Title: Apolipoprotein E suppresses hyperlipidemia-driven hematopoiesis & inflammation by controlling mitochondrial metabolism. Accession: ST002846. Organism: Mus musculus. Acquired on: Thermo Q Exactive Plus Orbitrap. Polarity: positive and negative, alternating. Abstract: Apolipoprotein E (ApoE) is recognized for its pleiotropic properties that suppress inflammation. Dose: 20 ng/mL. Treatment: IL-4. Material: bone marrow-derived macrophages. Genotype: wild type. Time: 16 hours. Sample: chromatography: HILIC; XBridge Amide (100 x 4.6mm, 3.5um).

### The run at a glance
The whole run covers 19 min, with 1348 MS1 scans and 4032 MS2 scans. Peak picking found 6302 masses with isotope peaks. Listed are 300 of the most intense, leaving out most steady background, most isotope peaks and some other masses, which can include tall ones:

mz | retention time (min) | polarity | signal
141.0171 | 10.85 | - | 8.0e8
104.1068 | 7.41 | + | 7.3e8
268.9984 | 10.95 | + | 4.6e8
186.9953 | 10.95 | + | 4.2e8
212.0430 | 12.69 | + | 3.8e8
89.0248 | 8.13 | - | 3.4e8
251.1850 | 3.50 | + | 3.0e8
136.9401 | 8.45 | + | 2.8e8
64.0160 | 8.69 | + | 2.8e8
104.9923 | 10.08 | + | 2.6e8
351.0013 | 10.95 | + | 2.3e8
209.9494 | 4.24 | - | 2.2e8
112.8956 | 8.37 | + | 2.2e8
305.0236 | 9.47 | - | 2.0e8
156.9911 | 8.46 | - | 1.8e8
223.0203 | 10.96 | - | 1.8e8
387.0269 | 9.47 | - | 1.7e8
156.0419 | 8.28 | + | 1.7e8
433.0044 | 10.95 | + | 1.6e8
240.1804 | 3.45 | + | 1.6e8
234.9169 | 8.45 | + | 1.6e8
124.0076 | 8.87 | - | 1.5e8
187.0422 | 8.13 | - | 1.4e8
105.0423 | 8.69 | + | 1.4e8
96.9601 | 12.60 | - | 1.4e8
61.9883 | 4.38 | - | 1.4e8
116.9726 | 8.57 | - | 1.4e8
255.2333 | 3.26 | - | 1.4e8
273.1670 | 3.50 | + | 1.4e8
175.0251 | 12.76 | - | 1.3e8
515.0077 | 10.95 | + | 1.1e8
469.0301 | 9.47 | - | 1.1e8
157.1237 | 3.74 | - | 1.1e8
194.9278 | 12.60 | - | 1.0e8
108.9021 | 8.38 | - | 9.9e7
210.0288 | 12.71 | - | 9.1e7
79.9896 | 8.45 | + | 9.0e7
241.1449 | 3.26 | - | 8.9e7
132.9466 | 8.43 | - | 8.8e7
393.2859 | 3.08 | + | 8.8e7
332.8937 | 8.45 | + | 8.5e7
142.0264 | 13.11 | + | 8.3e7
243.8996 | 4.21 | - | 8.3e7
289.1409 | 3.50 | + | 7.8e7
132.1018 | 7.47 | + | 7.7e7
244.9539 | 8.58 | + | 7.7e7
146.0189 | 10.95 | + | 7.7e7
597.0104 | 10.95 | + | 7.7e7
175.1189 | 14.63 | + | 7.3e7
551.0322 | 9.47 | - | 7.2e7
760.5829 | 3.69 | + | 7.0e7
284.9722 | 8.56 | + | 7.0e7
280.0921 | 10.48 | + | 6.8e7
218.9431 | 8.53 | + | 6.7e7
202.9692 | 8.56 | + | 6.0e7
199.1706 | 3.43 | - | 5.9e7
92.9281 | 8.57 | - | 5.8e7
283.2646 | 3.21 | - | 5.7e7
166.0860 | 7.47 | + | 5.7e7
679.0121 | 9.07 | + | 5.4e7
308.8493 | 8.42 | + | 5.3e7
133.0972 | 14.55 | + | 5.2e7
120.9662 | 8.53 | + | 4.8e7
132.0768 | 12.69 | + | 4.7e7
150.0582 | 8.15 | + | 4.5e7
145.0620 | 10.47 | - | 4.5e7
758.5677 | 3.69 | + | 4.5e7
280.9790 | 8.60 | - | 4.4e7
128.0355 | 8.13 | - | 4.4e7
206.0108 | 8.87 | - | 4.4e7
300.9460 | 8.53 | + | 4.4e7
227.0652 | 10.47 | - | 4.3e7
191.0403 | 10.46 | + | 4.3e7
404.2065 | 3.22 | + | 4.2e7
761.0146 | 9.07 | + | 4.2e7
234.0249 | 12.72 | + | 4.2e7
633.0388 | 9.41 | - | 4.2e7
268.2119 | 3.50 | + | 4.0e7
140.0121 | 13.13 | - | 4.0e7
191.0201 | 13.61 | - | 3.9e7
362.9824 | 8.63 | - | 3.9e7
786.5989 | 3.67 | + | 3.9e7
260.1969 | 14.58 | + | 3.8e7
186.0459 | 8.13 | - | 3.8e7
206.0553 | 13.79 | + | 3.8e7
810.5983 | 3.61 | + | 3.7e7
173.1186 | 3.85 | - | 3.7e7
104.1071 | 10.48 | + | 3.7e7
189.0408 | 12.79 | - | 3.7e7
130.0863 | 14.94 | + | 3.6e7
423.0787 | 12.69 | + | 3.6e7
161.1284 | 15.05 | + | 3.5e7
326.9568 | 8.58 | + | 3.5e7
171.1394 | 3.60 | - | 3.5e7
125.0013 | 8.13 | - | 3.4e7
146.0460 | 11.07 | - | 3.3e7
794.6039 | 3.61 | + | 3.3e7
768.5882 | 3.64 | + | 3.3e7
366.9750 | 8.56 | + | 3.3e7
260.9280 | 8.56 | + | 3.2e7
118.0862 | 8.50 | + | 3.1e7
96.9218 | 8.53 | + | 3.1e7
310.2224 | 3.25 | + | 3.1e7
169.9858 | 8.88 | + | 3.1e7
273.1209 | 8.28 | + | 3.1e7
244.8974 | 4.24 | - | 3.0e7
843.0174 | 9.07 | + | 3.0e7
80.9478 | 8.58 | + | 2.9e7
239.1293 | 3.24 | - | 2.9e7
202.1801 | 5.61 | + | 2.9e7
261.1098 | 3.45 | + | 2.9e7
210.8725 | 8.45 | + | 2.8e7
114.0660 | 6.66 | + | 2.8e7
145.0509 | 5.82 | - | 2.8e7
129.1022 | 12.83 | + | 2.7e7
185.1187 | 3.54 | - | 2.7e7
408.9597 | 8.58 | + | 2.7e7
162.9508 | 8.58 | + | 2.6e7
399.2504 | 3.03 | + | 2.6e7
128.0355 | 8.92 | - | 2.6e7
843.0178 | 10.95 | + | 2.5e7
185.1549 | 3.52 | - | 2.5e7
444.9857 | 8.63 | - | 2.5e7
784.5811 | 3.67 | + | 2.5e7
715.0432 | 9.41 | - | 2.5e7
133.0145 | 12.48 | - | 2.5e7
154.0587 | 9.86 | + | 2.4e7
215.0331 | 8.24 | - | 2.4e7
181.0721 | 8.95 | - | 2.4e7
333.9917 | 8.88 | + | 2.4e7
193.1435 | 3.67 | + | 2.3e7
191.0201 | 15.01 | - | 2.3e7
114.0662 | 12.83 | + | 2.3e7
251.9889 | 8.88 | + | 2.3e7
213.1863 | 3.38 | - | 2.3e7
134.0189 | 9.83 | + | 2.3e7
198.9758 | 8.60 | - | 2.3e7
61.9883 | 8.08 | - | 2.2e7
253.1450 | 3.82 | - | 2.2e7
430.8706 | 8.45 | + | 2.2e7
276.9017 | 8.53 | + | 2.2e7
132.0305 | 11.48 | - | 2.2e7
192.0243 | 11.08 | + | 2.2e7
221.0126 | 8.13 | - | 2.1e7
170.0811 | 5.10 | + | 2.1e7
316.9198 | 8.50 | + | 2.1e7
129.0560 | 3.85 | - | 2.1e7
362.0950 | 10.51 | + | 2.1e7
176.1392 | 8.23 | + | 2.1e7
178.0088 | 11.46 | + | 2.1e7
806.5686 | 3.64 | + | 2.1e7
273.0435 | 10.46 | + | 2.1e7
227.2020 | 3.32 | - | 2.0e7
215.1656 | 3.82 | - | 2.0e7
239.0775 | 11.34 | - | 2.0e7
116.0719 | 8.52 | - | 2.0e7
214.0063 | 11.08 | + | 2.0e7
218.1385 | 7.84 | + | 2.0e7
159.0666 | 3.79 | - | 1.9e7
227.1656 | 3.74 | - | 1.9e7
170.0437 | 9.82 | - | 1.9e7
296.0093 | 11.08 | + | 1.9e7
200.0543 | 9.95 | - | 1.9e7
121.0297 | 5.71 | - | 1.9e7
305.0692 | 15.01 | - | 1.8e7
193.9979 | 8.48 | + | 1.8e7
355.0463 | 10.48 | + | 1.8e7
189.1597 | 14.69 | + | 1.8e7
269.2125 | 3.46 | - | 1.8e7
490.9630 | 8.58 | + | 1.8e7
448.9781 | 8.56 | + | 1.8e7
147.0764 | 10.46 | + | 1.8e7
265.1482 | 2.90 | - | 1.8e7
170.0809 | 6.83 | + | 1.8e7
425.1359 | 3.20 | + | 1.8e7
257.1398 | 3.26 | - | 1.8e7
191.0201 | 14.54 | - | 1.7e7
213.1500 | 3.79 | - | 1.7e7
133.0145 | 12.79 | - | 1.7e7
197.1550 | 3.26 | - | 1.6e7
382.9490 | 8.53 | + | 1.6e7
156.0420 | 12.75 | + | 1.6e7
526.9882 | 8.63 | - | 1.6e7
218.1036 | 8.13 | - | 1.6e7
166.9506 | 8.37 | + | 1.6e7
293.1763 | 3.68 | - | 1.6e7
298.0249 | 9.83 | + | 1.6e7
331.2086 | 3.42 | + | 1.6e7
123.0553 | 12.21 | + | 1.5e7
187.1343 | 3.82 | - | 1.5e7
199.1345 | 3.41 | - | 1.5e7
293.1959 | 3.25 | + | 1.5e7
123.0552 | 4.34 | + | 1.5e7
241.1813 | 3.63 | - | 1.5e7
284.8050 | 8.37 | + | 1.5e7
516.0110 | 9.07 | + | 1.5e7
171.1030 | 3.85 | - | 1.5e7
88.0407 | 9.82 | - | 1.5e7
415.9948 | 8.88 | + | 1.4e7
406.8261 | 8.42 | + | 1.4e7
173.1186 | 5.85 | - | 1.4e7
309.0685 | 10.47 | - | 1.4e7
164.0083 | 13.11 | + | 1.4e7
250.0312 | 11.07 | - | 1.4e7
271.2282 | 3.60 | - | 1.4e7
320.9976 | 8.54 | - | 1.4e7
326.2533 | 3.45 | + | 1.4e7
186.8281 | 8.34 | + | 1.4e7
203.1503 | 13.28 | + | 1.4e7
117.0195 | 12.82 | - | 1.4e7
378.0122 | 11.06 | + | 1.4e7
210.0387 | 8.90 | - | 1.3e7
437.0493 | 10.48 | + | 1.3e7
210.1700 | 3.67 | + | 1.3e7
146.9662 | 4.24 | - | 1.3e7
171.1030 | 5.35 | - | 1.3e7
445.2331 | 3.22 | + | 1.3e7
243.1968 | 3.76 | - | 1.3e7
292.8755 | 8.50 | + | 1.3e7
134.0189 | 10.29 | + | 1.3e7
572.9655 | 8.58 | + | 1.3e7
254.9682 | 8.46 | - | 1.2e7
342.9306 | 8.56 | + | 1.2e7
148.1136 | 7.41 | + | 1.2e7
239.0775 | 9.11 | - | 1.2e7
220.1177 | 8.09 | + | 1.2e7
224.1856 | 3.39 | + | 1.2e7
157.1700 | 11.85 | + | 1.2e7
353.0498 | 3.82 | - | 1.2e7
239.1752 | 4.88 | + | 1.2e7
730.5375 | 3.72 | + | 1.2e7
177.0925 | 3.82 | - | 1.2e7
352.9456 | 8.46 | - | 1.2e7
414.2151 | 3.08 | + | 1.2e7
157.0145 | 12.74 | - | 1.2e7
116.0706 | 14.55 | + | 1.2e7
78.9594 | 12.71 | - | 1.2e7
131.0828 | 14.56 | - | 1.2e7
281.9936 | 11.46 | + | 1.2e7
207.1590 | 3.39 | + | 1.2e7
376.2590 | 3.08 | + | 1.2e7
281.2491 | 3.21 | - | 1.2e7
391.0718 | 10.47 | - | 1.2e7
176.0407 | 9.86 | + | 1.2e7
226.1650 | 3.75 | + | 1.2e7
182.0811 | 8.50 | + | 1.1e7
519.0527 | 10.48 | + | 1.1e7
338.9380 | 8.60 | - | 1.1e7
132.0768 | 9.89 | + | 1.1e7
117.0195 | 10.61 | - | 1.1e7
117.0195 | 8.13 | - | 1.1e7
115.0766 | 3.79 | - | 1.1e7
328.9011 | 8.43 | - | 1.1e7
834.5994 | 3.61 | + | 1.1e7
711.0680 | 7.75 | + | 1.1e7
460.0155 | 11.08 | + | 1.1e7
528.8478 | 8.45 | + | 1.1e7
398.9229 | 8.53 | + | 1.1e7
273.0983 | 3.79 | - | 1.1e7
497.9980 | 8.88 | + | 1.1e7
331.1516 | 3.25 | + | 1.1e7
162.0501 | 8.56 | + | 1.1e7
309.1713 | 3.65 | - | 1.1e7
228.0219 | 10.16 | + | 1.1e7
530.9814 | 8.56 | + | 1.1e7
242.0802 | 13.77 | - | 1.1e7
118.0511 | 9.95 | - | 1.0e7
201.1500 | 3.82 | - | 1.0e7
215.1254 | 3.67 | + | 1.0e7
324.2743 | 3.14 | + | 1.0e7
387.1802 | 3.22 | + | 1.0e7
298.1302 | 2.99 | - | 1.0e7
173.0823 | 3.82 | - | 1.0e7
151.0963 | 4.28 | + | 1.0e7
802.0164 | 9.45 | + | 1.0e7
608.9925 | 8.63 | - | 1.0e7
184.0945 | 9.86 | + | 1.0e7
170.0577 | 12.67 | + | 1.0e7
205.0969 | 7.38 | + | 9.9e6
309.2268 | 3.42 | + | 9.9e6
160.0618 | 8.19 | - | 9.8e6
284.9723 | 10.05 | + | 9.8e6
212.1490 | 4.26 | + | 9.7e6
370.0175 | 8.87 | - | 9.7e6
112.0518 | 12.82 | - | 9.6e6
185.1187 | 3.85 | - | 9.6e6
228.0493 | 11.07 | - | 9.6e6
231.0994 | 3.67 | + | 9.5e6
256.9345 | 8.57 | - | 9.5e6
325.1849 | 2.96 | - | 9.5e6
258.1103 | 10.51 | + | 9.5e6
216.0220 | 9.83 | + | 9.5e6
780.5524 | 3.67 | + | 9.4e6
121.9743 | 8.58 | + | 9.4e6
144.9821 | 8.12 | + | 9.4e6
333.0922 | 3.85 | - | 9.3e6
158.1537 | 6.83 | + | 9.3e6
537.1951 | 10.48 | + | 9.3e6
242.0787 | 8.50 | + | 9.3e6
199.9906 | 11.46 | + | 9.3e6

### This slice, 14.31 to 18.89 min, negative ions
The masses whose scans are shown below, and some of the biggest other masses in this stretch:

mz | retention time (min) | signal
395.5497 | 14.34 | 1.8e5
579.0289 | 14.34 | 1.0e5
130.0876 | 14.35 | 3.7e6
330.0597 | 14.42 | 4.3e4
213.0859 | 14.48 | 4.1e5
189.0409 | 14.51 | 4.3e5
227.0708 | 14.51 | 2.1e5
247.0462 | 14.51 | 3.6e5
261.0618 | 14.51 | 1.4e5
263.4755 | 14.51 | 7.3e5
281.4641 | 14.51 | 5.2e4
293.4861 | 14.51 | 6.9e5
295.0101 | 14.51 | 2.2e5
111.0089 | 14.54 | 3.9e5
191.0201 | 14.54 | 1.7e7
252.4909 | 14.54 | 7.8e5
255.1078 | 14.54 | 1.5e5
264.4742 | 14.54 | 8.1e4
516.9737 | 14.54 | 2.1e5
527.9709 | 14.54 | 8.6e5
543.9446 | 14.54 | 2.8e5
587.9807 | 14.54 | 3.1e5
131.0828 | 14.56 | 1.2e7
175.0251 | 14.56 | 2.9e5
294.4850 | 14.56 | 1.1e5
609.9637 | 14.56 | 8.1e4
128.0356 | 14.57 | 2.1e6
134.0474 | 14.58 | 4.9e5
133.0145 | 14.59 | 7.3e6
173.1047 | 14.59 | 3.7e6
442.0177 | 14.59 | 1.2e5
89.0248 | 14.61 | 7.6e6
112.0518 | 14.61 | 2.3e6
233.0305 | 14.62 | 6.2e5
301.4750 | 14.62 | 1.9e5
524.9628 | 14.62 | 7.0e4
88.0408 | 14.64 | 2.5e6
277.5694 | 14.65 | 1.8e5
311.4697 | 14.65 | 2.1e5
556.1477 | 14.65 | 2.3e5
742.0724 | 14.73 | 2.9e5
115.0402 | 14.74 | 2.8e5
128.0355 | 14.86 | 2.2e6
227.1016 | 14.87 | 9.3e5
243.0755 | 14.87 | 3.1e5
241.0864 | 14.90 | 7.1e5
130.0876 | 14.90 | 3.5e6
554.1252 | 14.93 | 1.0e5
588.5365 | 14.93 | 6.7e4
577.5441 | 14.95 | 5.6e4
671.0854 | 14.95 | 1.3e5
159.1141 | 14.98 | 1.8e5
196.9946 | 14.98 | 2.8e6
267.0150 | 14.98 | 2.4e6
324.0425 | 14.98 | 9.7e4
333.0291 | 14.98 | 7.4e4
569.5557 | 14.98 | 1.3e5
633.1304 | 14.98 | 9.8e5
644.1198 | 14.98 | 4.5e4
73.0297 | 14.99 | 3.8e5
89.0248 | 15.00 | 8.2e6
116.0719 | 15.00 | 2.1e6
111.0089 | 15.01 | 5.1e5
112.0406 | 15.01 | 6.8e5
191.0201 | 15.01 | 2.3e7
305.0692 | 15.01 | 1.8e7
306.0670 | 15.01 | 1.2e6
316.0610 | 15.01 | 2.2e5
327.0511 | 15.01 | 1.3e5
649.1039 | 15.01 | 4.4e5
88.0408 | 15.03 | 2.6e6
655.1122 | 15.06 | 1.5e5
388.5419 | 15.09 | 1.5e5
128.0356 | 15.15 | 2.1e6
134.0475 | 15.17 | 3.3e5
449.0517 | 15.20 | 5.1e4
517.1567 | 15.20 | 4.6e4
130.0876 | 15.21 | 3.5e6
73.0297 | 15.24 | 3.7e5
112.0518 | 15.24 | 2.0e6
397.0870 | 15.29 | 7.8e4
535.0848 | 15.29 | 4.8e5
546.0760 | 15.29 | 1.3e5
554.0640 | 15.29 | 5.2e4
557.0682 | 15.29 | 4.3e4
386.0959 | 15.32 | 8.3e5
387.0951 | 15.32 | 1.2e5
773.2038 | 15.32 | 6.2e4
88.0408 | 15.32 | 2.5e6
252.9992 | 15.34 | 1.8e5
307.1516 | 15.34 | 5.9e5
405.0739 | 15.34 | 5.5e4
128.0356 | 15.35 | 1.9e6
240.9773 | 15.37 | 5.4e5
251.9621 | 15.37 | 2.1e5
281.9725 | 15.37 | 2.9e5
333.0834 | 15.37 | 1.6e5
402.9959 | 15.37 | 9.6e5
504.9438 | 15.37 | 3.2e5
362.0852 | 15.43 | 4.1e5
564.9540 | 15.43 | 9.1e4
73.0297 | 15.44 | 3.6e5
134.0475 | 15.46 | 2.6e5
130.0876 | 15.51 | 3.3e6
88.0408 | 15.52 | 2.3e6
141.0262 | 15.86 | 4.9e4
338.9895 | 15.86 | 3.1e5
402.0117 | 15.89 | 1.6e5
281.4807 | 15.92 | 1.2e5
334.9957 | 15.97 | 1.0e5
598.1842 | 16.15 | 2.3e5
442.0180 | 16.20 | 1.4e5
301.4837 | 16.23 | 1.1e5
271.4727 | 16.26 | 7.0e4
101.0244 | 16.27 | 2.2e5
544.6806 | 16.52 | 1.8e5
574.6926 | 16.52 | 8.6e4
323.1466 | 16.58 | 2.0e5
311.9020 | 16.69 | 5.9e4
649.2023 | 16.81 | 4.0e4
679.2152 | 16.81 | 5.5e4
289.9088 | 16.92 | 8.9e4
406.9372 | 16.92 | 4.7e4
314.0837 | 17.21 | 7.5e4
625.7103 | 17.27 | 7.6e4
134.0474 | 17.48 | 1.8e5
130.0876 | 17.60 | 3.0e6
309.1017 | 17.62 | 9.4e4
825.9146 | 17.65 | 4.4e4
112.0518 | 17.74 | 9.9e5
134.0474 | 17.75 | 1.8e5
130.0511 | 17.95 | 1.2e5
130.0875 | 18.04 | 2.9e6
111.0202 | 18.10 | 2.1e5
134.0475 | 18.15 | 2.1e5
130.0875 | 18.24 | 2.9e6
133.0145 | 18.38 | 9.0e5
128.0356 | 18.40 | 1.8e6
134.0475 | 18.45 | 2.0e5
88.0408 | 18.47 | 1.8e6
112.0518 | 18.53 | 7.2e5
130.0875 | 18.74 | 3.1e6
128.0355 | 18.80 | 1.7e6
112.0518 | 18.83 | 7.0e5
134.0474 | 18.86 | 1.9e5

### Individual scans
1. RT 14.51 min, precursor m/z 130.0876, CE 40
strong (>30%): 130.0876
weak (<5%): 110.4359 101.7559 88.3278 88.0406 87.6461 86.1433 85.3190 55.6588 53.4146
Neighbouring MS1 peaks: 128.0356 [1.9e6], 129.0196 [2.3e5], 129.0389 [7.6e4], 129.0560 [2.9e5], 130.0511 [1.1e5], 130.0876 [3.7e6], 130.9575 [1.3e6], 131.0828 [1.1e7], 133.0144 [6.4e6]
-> The ion is C6H12NO2-. A better scan would help confirm this.

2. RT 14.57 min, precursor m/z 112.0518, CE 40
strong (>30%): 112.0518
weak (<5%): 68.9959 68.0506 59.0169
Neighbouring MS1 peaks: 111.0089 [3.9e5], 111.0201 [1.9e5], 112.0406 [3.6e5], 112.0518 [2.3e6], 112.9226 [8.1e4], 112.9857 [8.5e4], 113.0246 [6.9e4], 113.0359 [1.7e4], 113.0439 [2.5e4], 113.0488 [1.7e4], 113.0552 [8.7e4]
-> C4H6N3O-; most likely C4H7N3O as [M-H]-. No structure assigned.

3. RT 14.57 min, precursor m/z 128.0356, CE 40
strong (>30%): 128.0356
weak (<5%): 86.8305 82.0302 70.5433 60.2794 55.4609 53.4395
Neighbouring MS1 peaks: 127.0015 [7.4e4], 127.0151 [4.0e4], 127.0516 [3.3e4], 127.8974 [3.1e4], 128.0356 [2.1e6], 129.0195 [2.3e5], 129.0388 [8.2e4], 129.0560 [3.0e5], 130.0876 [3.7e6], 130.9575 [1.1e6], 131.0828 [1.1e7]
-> The ion is C5H6NO3-. A better scan would help confirm this.

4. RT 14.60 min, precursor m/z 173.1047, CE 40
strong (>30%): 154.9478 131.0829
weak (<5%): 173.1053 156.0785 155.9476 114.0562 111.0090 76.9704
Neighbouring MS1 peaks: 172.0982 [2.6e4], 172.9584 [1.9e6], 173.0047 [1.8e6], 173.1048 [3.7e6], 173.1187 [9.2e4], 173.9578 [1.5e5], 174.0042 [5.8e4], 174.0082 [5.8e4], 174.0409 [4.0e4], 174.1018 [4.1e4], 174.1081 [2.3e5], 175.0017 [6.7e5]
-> [M-H]- of C6H14N4O2, probably Arginine, NC(N)=NCCCC(N)C(=O)O. Class: Carboxylic acids and derivatives. The spectrum may be mixed.
Ranked candidates for C6H14N4O2 [M-H]-: Arginine, NC(N)=NCCCC(N)C(=O)O: 79%; not listed: 21%
Peaks: 131.0829 C5H11N2O2- (CH2N2 lost); 173.1053 C6H13N4O2- (precursor)

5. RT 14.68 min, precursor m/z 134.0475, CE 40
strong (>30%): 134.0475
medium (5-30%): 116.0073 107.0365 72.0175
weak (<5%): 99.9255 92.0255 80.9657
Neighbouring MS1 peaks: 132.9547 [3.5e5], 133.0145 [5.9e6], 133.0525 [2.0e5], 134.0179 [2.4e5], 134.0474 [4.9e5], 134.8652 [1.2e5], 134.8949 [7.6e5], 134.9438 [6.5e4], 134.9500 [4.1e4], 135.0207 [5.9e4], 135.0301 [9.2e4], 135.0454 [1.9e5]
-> The ion is C5H4N5-.

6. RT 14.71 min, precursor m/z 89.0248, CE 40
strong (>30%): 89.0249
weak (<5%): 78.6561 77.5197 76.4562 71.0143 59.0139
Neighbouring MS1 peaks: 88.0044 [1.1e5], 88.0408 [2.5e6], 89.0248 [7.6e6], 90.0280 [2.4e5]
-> [M-H]- of C3H6O3; a weak lead is Glyceraldehyde, O=CC(O)CO or something close to it.

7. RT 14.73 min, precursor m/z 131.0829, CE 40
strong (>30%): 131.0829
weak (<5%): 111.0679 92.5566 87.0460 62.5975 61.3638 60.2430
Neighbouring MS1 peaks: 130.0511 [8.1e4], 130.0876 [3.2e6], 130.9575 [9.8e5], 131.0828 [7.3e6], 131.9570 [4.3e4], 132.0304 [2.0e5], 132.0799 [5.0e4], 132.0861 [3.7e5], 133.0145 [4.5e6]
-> The ion is C5H11N2O2-. A better scan would help confirm this.

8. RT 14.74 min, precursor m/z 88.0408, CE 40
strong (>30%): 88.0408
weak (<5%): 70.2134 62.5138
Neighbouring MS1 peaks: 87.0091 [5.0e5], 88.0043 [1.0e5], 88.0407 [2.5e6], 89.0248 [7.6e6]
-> Best ion formula, uncertain: C3H6NO2-. A better scan would help confirm this.

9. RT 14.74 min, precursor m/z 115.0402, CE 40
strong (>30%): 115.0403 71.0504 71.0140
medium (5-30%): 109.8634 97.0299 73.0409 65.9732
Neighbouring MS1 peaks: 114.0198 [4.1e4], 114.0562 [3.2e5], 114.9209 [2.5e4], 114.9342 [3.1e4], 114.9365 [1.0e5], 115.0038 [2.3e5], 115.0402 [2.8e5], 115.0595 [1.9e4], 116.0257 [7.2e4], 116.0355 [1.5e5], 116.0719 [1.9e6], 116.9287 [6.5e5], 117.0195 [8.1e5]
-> C5H7O3-; most likely C5H8O3 as [M-H]-. No structure assigned. A better scan would help confirm this. The spectrum may be mixed.
Ranked candidates for C5H8O3 [M-H]-: Levulinic acid, CC(=O)CCC(=O)O: 23%; 3-hydroxycyclobutane-1-carboxylic acid, O=C(O)C1CC(O)C1: 10%; 5-oxopentanoate, O=CCCCC(=O)O: 8%; not listed: 59%
Peaks: 71.0140 C3H3O2- (C2H4O lost); 71.0504 C4H7O- (CO2 lost); 97.0299 C5H5O2- (H2O lost); 115.0403 C5H7O3- (precursor)

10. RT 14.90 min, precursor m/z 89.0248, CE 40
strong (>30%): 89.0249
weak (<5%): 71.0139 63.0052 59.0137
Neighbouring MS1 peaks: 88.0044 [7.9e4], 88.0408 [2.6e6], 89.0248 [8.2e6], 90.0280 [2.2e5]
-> C3H5O3-; most likely C3H6O3 as [M-H]-. No structure assigned.
Ranked candidates for C3H6O3 [M-H]-: 3-(hydroxymethyl)oxiran-2-ol, OCC1OC1O: 25%; 2-(hydroxymethyl)oxiran-2-ol, OCC1(O)CO1: 14%; Glyceraldehyde, O=CC(O)CO: 11%; not listed: 50%
Peaks: 59.0137 C2H3O2- (CH2O lost); 71.0139 C3H3O2- (H2O lost); 89.0249 C3H5O3- (precursor)

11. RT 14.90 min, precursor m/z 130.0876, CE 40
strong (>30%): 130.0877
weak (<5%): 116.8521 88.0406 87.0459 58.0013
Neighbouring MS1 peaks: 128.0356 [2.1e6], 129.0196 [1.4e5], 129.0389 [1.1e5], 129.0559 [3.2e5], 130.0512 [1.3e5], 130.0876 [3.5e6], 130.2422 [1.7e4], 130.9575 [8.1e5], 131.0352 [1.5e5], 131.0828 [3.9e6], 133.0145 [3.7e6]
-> C6H12NO2-; most likely C6H13NO2 as [M-H]-. No structure assigned.
Ranked candidates for C6H13NO2 [M-H]-: 2-[methyl(propan-2-yl)amino]acetic acid, CC(C)N(C)CC(=O)O: 7%; 2-(propylamino)propanoic acid, CCCNC(C)C(=O)O: 4%; not listed: 89%
Peaks: 87.0459 C4H7O2- (C2H5N lost); 88.0406 C3H6NO2- (C3H6 lost); 130.0877 C6H12NO2- (precursor)

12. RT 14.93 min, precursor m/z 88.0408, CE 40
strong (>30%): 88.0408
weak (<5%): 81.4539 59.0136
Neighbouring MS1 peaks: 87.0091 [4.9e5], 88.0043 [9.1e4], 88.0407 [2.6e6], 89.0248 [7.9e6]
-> C3H6NO2-; most likely C3H7NO2 as [M-H]-. No structure assigned. A better scan would help confirm this.
Ranked candidates for C3H7NO2 [M-H]-: beta-Alanine, NCCC(=O)O: 44%; Alanine, CC(N)C(=O)O: 3%; not listed: 53%
Peaks: 59.0136 C2H3O2- (CH3N lost); 88.0408 C3H6NO2- (precursor)

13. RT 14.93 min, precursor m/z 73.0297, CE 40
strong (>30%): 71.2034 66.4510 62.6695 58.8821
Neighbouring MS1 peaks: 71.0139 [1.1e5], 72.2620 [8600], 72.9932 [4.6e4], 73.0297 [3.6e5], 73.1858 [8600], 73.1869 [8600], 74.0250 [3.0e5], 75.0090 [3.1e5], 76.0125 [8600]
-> The ion is C3H5O2-. Possibly formed in the source. Much of the strong signal is not assigned to this ion.

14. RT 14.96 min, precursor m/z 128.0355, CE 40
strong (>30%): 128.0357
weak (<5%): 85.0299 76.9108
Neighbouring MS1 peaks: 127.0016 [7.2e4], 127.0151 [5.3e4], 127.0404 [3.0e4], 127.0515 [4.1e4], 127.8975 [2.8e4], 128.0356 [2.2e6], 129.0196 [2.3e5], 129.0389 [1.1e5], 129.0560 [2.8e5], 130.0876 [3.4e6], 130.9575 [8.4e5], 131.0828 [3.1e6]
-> The ion is C5H6NO3-. A better scan would help confirm this.
Peaks: 85.0299 C4H5O2- (HNCO lost); 128.0357 C5H6NO3- (precursor)

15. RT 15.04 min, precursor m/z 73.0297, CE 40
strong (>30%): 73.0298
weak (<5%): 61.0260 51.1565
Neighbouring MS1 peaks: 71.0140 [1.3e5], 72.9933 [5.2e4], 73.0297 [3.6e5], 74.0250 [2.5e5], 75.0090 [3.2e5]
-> Best ion formula, uncertain: C3H5O2-. Possibly formed in the source.

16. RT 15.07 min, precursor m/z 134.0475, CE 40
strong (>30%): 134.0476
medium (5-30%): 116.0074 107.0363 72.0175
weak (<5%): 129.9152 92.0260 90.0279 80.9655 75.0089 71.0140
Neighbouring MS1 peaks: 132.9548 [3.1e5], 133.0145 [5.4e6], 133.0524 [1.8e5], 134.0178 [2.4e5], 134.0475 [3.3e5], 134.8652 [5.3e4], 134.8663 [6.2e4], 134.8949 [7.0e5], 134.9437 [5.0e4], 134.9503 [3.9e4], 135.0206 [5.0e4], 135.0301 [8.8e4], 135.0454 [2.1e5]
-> The ion is C5H4N5-.

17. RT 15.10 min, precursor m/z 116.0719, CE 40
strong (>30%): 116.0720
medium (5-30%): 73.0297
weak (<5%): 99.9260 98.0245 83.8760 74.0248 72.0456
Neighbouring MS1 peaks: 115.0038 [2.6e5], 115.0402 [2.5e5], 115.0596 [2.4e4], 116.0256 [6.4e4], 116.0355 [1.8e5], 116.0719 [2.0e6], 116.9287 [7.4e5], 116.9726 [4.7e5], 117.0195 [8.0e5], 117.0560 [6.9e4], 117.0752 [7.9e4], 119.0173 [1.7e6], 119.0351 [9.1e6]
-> The ion is C5H10NO2-. Class: Carboxylic acids and derivatives.
Peaks: 72.0456 C3H6NO- (C2H4O lost); 73.0297 C3H5O2- (C2H5N lost); 74.0248 C2H4NO2- (C3H6 lost); 116.0720 C5H10NO2- (precursor)

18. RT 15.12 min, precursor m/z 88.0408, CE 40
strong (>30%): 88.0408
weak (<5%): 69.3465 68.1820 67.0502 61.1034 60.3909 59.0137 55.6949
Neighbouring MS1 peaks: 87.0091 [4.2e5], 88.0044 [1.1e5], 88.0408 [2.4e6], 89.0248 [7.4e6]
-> Best ion formula, uncertain: C3H6NO2-. A better scan would help confirm this.

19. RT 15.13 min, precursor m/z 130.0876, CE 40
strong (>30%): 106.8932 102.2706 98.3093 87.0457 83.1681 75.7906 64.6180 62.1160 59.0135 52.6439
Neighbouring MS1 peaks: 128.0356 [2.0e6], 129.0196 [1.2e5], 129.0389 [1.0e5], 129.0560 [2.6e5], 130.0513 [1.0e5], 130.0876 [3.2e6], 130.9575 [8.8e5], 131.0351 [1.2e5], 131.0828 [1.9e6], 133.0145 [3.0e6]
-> C6H12NO2-; most likely C6H13NO2 as [M-H]-. No structure assigned. Much of the strong signal is not assigned to this ion.

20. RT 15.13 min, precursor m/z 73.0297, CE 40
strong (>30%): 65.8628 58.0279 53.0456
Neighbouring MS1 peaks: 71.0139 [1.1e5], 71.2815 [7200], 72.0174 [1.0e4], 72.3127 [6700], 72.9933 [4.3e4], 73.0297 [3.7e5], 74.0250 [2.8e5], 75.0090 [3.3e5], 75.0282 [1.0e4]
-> The ion is C3H5O2-. Possibly formed in the source. Much of the strong signal is not assigned to this ion.

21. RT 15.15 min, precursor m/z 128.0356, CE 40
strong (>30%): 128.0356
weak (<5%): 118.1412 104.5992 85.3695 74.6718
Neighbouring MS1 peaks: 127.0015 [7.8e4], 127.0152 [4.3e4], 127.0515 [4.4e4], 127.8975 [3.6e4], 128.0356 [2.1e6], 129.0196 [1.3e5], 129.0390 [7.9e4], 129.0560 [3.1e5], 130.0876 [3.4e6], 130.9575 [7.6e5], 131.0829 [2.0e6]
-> The ion is C5H6NO3-. A better scan would help confirm this.

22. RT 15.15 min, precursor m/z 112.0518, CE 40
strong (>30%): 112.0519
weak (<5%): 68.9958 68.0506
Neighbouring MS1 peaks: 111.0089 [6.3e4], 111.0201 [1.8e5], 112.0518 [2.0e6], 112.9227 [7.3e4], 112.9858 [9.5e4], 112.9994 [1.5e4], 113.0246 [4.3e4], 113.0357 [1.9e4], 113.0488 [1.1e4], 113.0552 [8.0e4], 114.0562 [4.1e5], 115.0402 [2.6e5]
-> C4H6N3O-; most likely C4H7N3O as [M-H]-. No structure assigned.

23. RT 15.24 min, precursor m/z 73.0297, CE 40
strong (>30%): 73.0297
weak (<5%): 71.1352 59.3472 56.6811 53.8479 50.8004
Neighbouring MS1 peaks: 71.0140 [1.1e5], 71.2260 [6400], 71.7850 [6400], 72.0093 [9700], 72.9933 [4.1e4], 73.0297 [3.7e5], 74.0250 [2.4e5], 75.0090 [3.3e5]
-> The ion is C3H5O2-. Possibly formed in the source.

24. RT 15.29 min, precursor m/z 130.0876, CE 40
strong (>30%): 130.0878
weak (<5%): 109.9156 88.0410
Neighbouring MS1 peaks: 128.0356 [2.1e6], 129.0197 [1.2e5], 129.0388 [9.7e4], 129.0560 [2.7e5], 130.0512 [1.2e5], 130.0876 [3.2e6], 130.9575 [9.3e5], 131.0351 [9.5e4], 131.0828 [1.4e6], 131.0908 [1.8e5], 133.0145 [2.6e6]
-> C6H12NO2-; most likely C6H13NO2 as [M-H]-. No structure assigned. A better scan would help confirm this.
Peaks: 88.0410 C3H6NO2- (C3H6 lost); 130.0878 C6H12NO2- (precursor)

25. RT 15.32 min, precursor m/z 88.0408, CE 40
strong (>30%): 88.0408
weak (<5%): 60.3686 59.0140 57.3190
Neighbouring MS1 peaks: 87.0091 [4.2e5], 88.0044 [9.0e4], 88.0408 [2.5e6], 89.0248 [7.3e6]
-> The ion is C3H6NO2-. A better scan would help confirm this.

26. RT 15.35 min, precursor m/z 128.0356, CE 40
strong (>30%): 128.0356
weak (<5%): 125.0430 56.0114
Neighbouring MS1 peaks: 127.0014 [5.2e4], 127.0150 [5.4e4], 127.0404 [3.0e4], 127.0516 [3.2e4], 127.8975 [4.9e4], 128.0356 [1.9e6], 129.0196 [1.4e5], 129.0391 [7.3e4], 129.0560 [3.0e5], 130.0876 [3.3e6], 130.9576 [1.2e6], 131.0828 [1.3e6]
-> The ion is C5H6NO3-. A better scan would help confirm this.

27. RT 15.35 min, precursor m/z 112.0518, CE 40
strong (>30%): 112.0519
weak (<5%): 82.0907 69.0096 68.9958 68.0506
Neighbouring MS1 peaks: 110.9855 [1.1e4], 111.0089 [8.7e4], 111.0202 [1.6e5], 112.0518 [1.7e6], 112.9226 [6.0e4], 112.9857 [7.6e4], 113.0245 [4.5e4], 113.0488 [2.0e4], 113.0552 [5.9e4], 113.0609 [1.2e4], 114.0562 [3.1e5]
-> Best ion formula, uncertain: C4H6N3O-.

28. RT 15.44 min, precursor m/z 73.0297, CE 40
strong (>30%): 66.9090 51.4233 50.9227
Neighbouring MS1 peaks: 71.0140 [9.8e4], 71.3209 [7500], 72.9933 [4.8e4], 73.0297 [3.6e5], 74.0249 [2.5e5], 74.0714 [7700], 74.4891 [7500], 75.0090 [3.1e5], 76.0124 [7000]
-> The ion is C3H5O2-. Possibly formed in the source. Much of the strong signal is not assigned to this ion.

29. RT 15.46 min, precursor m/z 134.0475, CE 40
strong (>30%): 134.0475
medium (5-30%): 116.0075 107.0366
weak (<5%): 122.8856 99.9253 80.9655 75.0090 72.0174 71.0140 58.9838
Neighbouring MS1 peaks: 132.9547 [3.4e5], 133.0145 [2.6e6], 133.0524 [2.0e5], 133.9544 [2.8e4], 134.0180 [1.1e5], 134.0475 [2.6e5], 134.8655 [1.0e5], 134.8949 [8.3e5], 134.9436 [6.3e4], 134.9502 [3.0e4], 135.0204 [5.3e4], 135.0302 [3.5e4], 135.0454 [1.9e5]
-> The ion is C5H4N5-.

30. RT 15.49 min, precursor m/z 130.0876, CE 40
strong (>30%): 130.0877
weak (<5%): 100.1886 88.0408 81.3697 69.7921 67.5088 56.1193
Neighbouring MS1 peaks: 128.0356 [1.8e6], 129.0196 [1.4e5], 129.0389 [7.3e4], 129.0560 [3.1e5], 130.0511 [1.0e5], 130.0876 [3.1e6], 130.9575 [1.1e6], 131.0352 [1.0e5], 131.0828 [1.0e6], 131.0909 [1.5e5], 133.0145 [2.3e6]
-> The ion is C6H12NO2-. A better scan would help confirm this.

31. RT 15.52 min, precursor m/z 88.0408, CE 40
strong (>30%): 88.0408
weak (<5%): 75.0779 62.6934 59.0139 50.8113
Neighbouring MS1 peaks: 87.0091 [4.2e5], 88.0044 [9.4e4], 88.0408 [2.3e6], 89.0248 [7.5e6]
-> Best ion formula, uncertain: C3H6NO2-. A better scan would help confirm this.

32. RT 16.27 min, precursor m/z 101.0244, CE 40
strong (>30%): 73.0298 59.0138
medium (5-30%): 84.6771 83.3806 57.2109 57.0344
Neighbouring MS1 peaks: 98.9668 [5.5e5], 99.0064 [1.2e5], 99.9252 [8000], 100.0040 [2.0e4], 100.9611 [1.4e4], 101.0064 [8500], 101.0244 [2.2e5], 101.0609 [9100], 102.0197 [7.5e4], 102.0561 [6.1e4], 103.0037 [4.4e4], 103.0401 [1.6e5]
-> The ion is C4H5O3-.
Peaks: 57.0344 C3H5O- (CO2 lost); 59.0138 C2H3O2- (C2H2O lost); 73.0298 C3H5O2- (CO lost)

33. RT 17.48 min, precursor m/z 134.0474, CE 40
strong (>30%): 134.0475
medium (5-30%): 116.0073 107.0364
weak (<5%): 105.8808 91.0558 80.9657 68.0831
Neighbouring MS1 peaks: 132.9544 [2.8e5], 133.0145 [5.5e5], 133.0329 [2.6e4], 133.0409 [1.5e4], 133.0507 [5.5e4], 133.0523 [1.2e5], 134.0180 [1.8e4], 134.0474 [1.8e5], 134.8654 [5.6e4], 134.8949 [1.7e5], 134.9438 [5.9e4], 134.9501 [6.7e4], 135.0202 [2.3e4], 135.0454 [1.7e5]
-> The ion is C5H4N5-.

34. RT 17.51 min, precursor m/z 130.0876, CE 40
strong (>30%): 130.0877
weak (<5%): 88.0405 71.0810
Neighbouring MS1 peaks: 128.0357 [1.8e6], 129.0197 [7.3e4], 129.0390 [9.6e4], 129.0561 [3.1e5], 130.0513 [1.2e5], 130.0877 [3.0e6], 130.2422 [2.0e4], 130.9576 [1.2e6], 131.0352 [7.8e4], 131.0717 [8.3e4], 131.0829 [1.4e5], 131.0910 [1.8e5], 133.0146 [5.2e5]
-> C6H12NO2-; most likely C6H13NO2 as [M-H]-. No structure assigned. A better scan would help confirm this.
Peaks: 88.0405 C3H6NO2- (C3H6 lost); 130.0877 C6H12NO2- (precursor)

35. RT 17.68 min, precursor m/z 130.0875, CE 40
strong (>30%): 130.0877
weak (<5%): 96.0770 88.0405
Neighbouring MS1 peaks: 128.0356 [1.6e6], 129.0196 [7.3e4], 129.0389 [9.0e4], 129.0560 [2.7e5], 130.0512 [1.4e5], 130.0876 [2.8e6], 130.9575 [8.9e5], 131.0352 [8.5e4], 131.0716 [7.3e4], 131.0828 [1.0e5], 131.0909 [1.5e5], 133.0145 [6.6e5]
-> C6H12NO2-; most likely C6H13NO2 as [M-H]-. No structure assigned. A better scan would help confirm this.
Ranked candidates for C6H13NO2 [M-H]-: Isoleucine, CCC(C)C(N)C(=O)O: 27%; 2-[methyl(propan-2-yl)amino]acetic acid, CC(C)N(C)CC(=O)O: 3%; not listed: 70%
Peaks: 88.0405 C3H6NO2- (C3H6 lost); 130.0877 C6H12NO2- (precursor)

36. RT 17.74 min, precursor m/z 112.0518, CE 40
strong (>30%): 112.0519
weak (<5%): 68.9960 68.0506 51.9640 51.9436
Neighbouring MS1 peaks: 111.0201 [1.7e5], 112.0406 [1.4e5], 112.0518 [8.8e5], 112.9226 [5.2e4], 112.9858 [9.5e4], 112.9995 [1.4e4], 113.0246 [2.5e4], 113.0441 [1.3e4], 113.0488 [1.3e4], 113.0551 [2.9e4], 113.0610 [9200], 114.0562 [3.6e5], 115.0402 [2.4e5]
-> C4H6N3O-; most likely C4H7N3O as [M-H]-. No structure assigned.

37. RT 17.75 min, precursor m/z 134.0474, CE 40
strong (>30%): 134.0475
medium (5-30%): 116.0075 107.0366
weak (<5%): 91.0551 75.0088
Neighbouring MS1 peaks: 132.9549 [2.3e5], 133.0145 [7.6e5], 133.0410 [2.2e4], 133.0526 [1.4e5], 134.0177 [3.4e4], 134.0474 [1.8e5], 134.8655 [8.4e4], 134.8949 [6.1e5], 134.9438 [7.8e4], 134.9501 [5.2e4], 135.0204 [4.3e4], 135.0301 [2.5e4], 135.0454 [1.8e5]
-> The ion is C5H4N5-.

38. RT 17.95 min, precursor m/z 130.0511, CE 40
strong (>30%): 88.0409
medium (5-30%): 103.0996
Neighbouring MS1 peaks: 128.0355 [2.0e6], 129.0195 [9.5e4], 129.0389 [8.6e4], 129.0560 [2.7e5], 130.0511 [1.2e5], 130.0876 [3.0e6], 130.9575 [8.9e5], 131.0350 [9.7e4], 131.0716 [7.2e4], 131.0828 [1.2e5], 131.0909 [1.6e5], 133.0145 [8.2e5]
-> The ion is C5H8NO3-. Class: Carboxylic acids and derivatives. A better scan would help confirm this. The spectrum may be mixed.
Peaks: 88.0409 C3H6NO2- (C2H2O lost)

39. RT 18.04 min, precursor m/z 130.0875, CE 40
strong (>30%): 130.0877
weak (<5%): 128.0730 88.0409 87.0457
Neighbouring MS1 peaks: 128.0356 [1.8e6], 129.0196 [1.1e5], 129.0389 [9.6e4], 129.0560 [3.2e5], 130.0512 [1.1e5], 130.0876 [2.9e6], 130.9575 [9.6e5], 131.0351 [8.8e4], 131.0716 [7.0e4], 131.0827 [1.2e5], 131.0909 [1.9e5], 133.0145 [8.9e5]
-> C6H12NO2-; most likely C6H13NO2 as [M-H]-. No structure assigned.
Peaks: 87.0457 C4H7O2- (C2H5N lost); 88.0409 C3H6NO2- (C3H6 lost); 130.0877 C6H12NO2- (precursor)

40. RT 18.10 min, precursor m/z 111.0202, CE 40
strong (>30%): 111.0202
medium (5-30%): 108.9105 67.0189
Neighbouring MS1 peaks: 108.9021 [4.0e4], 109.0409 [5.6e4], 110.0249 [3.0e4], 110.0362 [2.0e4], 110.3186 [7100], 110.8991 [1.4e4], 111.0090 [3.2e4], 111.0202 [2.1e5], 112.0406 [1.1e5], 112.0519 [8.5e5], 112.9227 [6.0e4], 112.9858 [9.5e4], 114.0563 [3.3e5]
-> The ion is C4H3N2O2-. A better scan would help confirm this.

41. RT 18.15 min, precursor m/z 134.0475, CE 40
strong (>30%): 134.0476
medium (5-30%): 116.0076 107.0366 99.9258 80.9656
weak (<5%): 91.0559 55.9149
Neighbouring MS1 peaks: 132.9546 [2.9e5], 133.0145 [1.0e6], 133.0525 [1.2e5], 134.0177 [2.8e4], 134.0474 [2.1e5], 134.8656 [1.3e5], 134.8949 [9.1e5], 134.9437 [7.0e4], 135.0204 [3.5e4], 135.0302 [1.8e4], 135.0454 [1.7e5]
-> The ion is C5H4N5-. A better scan would help confirm this.

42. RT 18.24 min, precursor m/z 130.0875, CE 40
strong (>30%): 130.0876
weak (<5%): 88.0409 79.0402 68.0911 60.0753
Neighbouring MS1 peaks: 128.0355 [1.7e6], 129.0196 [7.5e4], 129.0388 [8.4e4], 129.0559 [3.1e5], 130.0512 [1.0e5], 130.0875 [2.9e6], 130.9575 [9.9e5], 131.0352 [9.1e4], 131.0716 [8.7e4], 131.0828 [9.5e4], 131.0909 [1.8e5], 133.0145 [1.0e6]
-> C6H12NO2-; most likely C6H13NO2 as [M-H]-. No structure assigned.

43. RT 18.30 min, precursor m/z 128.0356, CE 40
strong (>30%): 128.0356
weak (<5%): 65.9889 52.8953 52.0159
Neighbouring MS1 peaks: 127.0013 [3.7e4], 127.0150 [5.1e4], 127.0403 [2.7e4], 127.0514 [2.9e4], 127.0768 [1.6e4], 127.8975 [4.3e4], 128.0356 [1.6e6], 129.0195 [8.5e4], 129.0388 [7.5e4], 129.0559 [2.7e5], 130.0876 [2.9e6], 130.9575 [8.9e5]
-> The ion is C5H6NO3-.

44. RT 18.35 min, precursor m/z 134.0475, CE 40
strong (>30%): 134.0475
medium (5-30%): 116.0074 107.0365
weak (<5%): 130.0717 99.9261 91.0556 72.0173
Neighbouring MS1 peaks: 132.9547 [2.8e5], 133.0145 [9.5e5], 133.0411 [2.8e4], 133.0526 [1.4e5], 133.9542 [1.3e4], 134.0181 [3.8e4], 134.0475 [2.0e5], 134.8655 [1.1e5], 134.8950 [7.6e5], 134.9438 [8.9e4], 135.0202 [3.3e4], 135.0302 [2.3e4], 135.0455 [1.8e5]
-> The ion is C5H4N5-.

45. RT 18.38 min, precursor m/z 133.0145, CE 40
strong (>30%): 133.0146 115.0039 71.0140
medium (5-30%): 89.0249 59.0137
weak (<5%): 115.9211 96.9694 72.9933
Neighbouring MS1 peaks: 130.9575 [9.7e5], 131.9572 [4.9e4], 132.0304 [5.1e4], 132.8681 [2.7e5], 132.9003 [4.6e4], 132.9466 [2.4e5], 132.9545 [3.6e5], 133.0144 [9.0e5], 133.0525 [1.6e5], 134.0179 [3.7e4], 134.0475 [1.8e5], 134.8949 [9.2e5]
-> The ion is C4H5O5-. A better scan would help confirm this. The spectrum may be mixed.
Peaks: 59.0137 C2H3O2- (C2H2O3 lost); 71.0140 C3H3O2- (CH2O3 lost); 72.9933 C2HO3- (C2H4O2 lost); 89.0249 C3H5O3- (CO2 lost); 115.0039 C4H3O4- (H2O lost); 133.0146 C4H5O5- (precursor)

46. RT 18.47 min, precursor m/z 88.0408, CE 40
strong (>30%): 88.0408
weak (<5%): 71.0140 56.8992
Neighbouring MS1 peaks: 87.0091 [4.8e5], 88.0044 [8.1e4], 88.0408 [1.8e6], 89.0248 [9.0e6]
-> [M-H]- of C3H7NO2, probably Alanine, CC(N)C(=O)O. Class: Carboxylic acids and derivatives. A better scan would help confirm this.
Ranked candidates for C3H7NO2 [M-H]-: Alanine, CC(N)C(=O)O: 77%; beta-Alanine, NCCC(=O)O: 5%; not listed: 18%
Peaks: 71.0140 C3H3O2- (NH3 lost); 88.0408 C3H6NO2- (precursor)

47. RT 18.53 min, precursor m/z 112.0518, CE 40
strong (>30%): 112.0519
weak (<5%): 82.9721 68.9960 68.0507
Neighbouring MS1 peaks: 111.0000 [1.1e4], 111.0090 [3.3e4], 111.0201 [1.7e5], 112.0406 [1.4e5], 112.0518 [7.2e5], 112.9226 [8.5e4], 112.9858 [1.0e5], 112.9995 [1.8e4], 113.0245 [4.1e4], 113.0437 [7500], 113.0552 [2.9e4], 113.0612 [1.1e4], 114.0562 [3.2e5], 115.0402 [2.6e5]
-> C4H6N3O-; most likely C4H7N3O as [M-H]-. No structure assigned.

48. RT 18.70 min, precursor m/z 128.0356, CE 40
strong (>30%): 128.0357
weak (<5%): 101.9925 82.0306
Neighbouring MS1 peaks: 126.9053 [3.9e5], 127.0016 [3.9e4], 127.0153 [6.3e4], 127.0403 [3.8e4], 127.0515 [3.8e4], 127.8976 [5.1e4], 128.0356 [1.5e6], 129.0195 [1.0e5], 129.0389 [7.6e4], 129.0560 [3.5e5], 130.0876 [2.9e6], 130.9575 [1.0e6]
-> The ion is C5H6NO3-. A better scan would help confirm this.
Peaks: 82.0306 C4H4NO- (CH2O2 lost); 128.0357 C5H6NO3- (precursor)

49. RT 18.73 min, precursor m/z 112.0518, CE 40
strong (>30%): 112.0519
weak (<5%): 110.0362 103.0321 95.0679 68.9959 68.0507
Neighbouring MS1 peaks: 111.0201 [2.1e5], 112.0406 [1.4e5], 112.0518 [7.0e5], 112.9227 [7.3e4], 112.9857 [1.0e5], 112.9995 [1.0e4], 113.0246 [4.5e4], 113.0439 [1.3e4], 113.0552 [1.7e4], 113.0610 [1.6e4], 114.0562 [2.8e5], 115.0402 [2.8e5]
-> C4H6N3O-; most likely C4H7N3O as [M-H]-. No structure assigned.

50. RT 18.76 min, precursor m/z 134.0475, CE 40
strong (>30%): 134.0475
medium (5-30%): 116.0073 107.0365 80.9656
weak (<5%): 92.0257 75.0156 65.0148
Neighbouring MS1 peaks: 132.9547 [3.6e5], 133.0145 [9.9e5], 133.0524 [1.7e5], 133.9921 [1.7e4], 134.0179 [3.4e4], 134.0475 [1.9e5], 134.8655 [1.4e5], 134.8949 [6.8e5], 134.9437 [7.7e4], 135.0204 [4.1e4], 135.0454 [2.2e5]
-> The ion is C5H4N5-.

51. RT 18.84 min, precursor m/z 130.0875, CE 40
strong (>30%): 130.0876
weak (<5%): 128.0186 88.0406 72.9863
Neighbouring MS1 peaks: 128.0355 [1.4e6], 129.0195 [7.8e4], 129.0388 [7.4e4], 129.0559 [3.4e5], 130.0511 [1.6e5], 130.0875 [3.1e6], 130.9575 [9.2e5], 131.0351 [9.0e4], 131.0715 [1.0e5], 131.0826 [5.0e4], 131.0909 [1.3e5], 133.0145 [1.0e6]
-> C6H12NO2-; most likely C6H13NO2 as [M-H]-. No structure assigned.
Peaks: 88.0406 C3H6NO2- (C3H6 lost); 130.0876 C6H12NO2- (precursor)

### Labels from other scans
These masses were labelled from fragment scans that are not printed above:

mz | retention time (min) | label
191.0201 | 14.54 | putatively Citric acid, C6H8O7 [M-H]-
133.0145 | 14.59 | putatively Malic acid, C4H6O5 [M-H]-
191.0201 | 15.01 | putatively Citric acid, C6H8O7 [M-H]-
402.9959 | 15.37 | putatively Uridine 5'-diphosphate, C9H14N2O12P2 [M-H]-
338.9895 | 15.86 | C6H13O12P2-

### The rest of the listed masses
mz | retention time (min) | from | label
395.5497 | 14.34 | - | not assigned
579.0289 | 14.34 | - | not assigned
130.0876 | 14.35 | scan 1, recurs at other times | probably C6H12NO2- (perhaps background, or a peak's tail)
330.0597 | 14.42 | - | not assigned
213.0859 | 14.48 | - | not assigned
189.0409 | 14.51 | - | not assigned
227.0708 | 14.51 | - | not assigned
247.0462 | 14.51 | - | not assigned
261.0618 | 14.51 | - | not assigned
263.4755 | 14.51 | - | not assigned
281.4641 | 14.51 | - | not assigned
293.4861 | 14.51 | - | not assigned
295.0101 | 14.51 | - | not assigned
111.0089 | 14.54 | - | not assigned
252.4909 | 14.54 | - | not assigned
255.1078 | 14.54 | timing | probably [M-H+CH3COONa]- of the molecule that gives 173.1047 (likely Arginine)
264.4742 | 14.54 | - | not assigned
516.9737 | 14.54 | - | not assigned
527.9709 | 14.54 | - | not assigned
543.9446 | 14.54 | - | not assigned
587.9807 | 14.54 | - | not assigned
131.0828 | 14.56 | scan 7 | probably C5H11N2O2-
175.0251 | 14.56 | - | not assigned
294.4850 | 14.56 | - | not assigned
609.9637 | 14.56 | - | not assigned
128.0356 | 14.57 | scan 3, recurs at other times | probably C5H6NO3- (perhaps background, or a peak's tail)
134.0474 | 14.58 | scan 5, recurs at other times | probably C5H4N5- (perhaps background, or a peak's tail)
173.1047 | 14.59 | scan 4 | likely Arginine, C6H14N4O2 [M-H]- (the spectrum may be mixed)
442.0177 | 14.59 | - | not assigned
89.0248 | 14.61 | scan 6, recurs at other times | tentatively Glyceraldehyde or an isomer, C3H6O3 [M-H]- (perhaps background, or a peak's tail)
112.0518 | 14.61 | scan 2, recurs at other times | probably C4H7N3O [M-H]- (perhaps background, or a peak's tail)
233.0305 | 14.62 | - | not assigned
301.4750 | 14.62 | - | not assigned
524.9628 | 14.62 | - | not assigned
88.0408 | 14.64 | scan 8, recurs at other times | tentatively C3H6NO2- (perhaps background, or a peak's tail)
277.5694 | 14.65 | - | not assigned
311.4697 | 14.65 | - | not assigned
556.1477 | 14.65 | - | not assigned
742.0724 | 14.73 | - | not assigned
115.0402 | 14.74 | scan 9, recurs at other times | probably C5H8O3 [M-H]- (the spectrum may be mixed) (perhaps background, or a peak's tail)
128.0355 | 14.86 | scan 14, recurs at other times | probably C5H6NO3- (perhaps background, or a peak's tail)
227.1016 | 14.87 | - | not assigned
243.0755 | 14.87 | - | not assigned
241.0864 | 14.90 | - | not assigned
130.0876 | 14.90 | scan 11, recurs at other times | probably C6H13NO2 [M-H]- (perhaps background, or a peak's tail)
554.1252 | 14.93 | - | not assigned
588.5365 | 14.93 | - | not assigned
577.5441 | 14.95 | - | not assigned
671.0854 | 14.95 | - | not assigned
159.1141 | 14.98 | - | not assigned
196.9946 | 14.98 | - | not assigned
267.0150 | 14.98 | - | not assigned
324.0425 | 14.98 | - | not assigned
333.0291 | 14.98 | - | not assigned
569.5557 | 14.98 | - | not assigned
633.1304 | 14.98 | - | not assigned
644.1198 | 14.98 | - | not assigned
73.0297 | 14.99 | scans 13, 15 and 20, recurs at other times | probably C3H5O2- (the spectrum may be mixed) (perhaps background, or a peak's tail)
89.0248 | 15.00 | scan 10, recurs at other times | probably C3H6O3 [M-H]- (perhaps background, or a peak's tail)
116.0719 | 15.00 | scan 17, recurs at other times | C5H10NO2- (perhaps background, or a peak's tail)
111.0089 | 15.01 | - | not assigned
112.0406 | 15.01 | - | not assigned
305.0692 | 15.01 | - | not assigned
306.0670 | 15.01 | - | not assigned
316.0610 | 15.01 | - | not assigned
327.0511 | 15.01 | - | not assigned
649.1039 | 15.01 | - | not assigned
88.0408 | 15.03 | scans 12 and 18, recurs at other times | probably C3H7NO2 [M-H]- (perhaps background, or a peak's tail)
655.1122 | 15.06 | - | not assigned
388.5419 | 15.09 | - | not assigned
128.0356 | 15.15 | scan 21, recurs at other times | probably C5H6NO3- (perhaps background, or a peak's tail)
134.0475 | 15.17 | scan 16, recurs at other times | probably C5H4N5- (perhaps background, or a peak's tail)
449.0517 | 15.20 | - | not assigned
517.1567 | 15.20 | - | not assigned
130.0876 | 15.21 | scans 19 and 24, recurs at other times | probably C6H13NO2 [M-H]- (the spectrum may be mixed) (perhaps background, or a peak's tail)
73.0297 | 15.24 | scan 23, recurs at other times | probably C3H5O2- (perhaps background, or a peak's tail)
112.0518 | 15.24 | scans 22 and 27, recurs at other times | probably C4H7N3O [M-H]- (perhaps background, or a peak's tail)
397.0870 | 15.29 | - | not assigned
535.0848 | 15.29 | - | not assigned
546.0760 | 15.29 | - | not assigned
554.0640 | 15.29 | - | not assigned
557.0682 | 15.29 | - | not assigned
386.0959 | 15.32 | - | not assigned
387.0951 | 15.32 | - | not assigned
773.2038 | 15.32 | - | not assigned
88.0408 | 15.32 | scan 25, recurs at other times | probably C3H6NO2- (perhaps background, or a peak's tail)
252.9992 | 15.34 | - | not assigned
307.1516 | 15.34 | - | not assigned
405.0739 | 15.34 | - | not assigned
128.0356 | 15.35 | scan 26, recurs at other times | probably C5H6NO3- (perhaps background, or a peak's tail)
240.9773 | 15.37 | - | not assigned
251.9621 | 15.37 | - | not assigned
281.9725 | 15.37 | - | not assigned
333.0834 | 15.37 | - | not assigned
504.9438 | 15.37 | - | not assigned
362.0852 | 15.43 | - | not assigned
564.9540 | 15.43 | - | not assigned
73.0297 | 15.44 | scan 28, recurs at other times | probably C3H5O2- (the spectrum may be mixed) (perhaps background, or a peak's tail)
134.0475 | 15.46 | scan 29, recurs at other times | probably C5H4N5- (perhaps background, or a peak's tail)
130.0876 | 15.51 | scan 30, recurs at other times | probably C6H12NO2- (perhaps background, or a peak's tail)
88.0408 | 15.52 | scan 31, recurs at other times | tentatively C3H6NO2- (perhaps background, or a peak's tail)
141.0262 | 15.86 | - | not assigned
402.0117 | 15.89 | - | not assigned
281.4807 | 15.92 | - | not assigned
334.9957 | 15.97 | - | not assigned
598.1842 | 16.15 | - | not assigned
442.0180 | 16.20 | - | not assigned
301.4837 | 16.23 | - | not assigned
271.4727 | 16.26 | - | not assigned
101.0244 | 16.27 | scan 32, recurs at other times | C4H5O3- (perhaps background, or a peak's tail)
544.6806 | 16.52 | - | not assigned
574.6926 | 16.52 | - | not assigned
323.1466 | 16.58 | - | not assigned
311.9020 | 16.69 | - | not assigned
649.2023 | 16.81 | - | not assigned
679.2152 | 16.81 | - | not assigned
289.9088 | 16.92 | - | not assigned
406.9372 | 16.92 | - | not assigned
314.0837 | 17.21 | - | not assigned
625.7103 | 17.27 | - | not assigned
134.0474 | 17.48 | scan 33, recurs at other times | probably C5H4N5- (perhaps background, or a peak's tail)
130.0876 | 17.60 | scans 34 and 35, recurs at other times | probably C6H13NO2 [M-H]- (perhaps background, or a peak's tail)
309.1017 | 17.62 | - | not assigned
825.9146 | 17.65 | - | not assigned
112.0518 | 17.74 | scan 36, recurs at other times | probably C4H7N3O [M-H]- (perhaps background, or a peak's tail)
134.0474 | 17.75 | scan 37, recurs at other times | probably C5H4N5- (perhaps background, or a peak's tail)
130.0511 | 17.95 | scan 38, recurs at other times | probably C5H8NO3- (the spectrum may be mixed) (perhaps background, or a peak's tail)
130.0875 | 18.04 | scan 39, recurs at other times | probably C6H13NO2 [M-H]- (perhaps background, or a peak's tail)
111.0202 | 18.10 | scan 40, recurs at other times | probably C4H3N2O2- (perhaps background, or a peak's tail)
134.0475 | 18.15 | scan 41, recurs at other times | probably C5H4N5- (perhaps background, or a peak's tail)
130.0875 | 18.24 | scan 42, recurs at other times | probably C6H13NO2 [M-H]- (perhaps background, or a peak's tail)
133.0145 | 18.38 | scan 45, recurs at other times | probably C4H5O5- (the spectrum may be mixed) (perhaps background, or a peak's tail)
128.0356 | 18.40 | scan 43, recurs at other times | probably C5H6NO3- (perhaps background, or a peak's tail)
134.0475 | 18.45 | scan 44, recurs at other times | probably C5H4N5- (perhaps background, or a peak's tail)
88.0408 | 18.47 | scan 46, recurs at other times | likely Alanine, C3H7NO2 [M-H]- (perhaps background, or a peak's tail)
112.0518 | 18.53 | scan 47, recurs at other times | probably C4H7N3O [M-H]- (perhaps background, or a peak's tail)
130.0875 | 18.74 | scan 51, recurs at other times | probably C6H13NO2 [M-H]- (perhaps background, or a peak's tail)
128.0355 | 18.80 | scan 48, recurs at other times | probably C5H6NO3- (perhaps background, or a peak's tail)
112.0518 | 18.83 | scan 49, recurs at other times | probably C4H7N3O [M-H]- (perhaps background, or a peak's tail)
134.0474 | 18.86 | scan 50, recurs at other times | probably C5H4N5- (perhaps background, or a peak's tail)

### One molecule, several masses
- At 14.59 min, 2 masses probably come from one molecule, likely Arginine (C6H14N4O2): 173.1047 [M-H]- and 255.1078 [M-H+CH3COONa]-.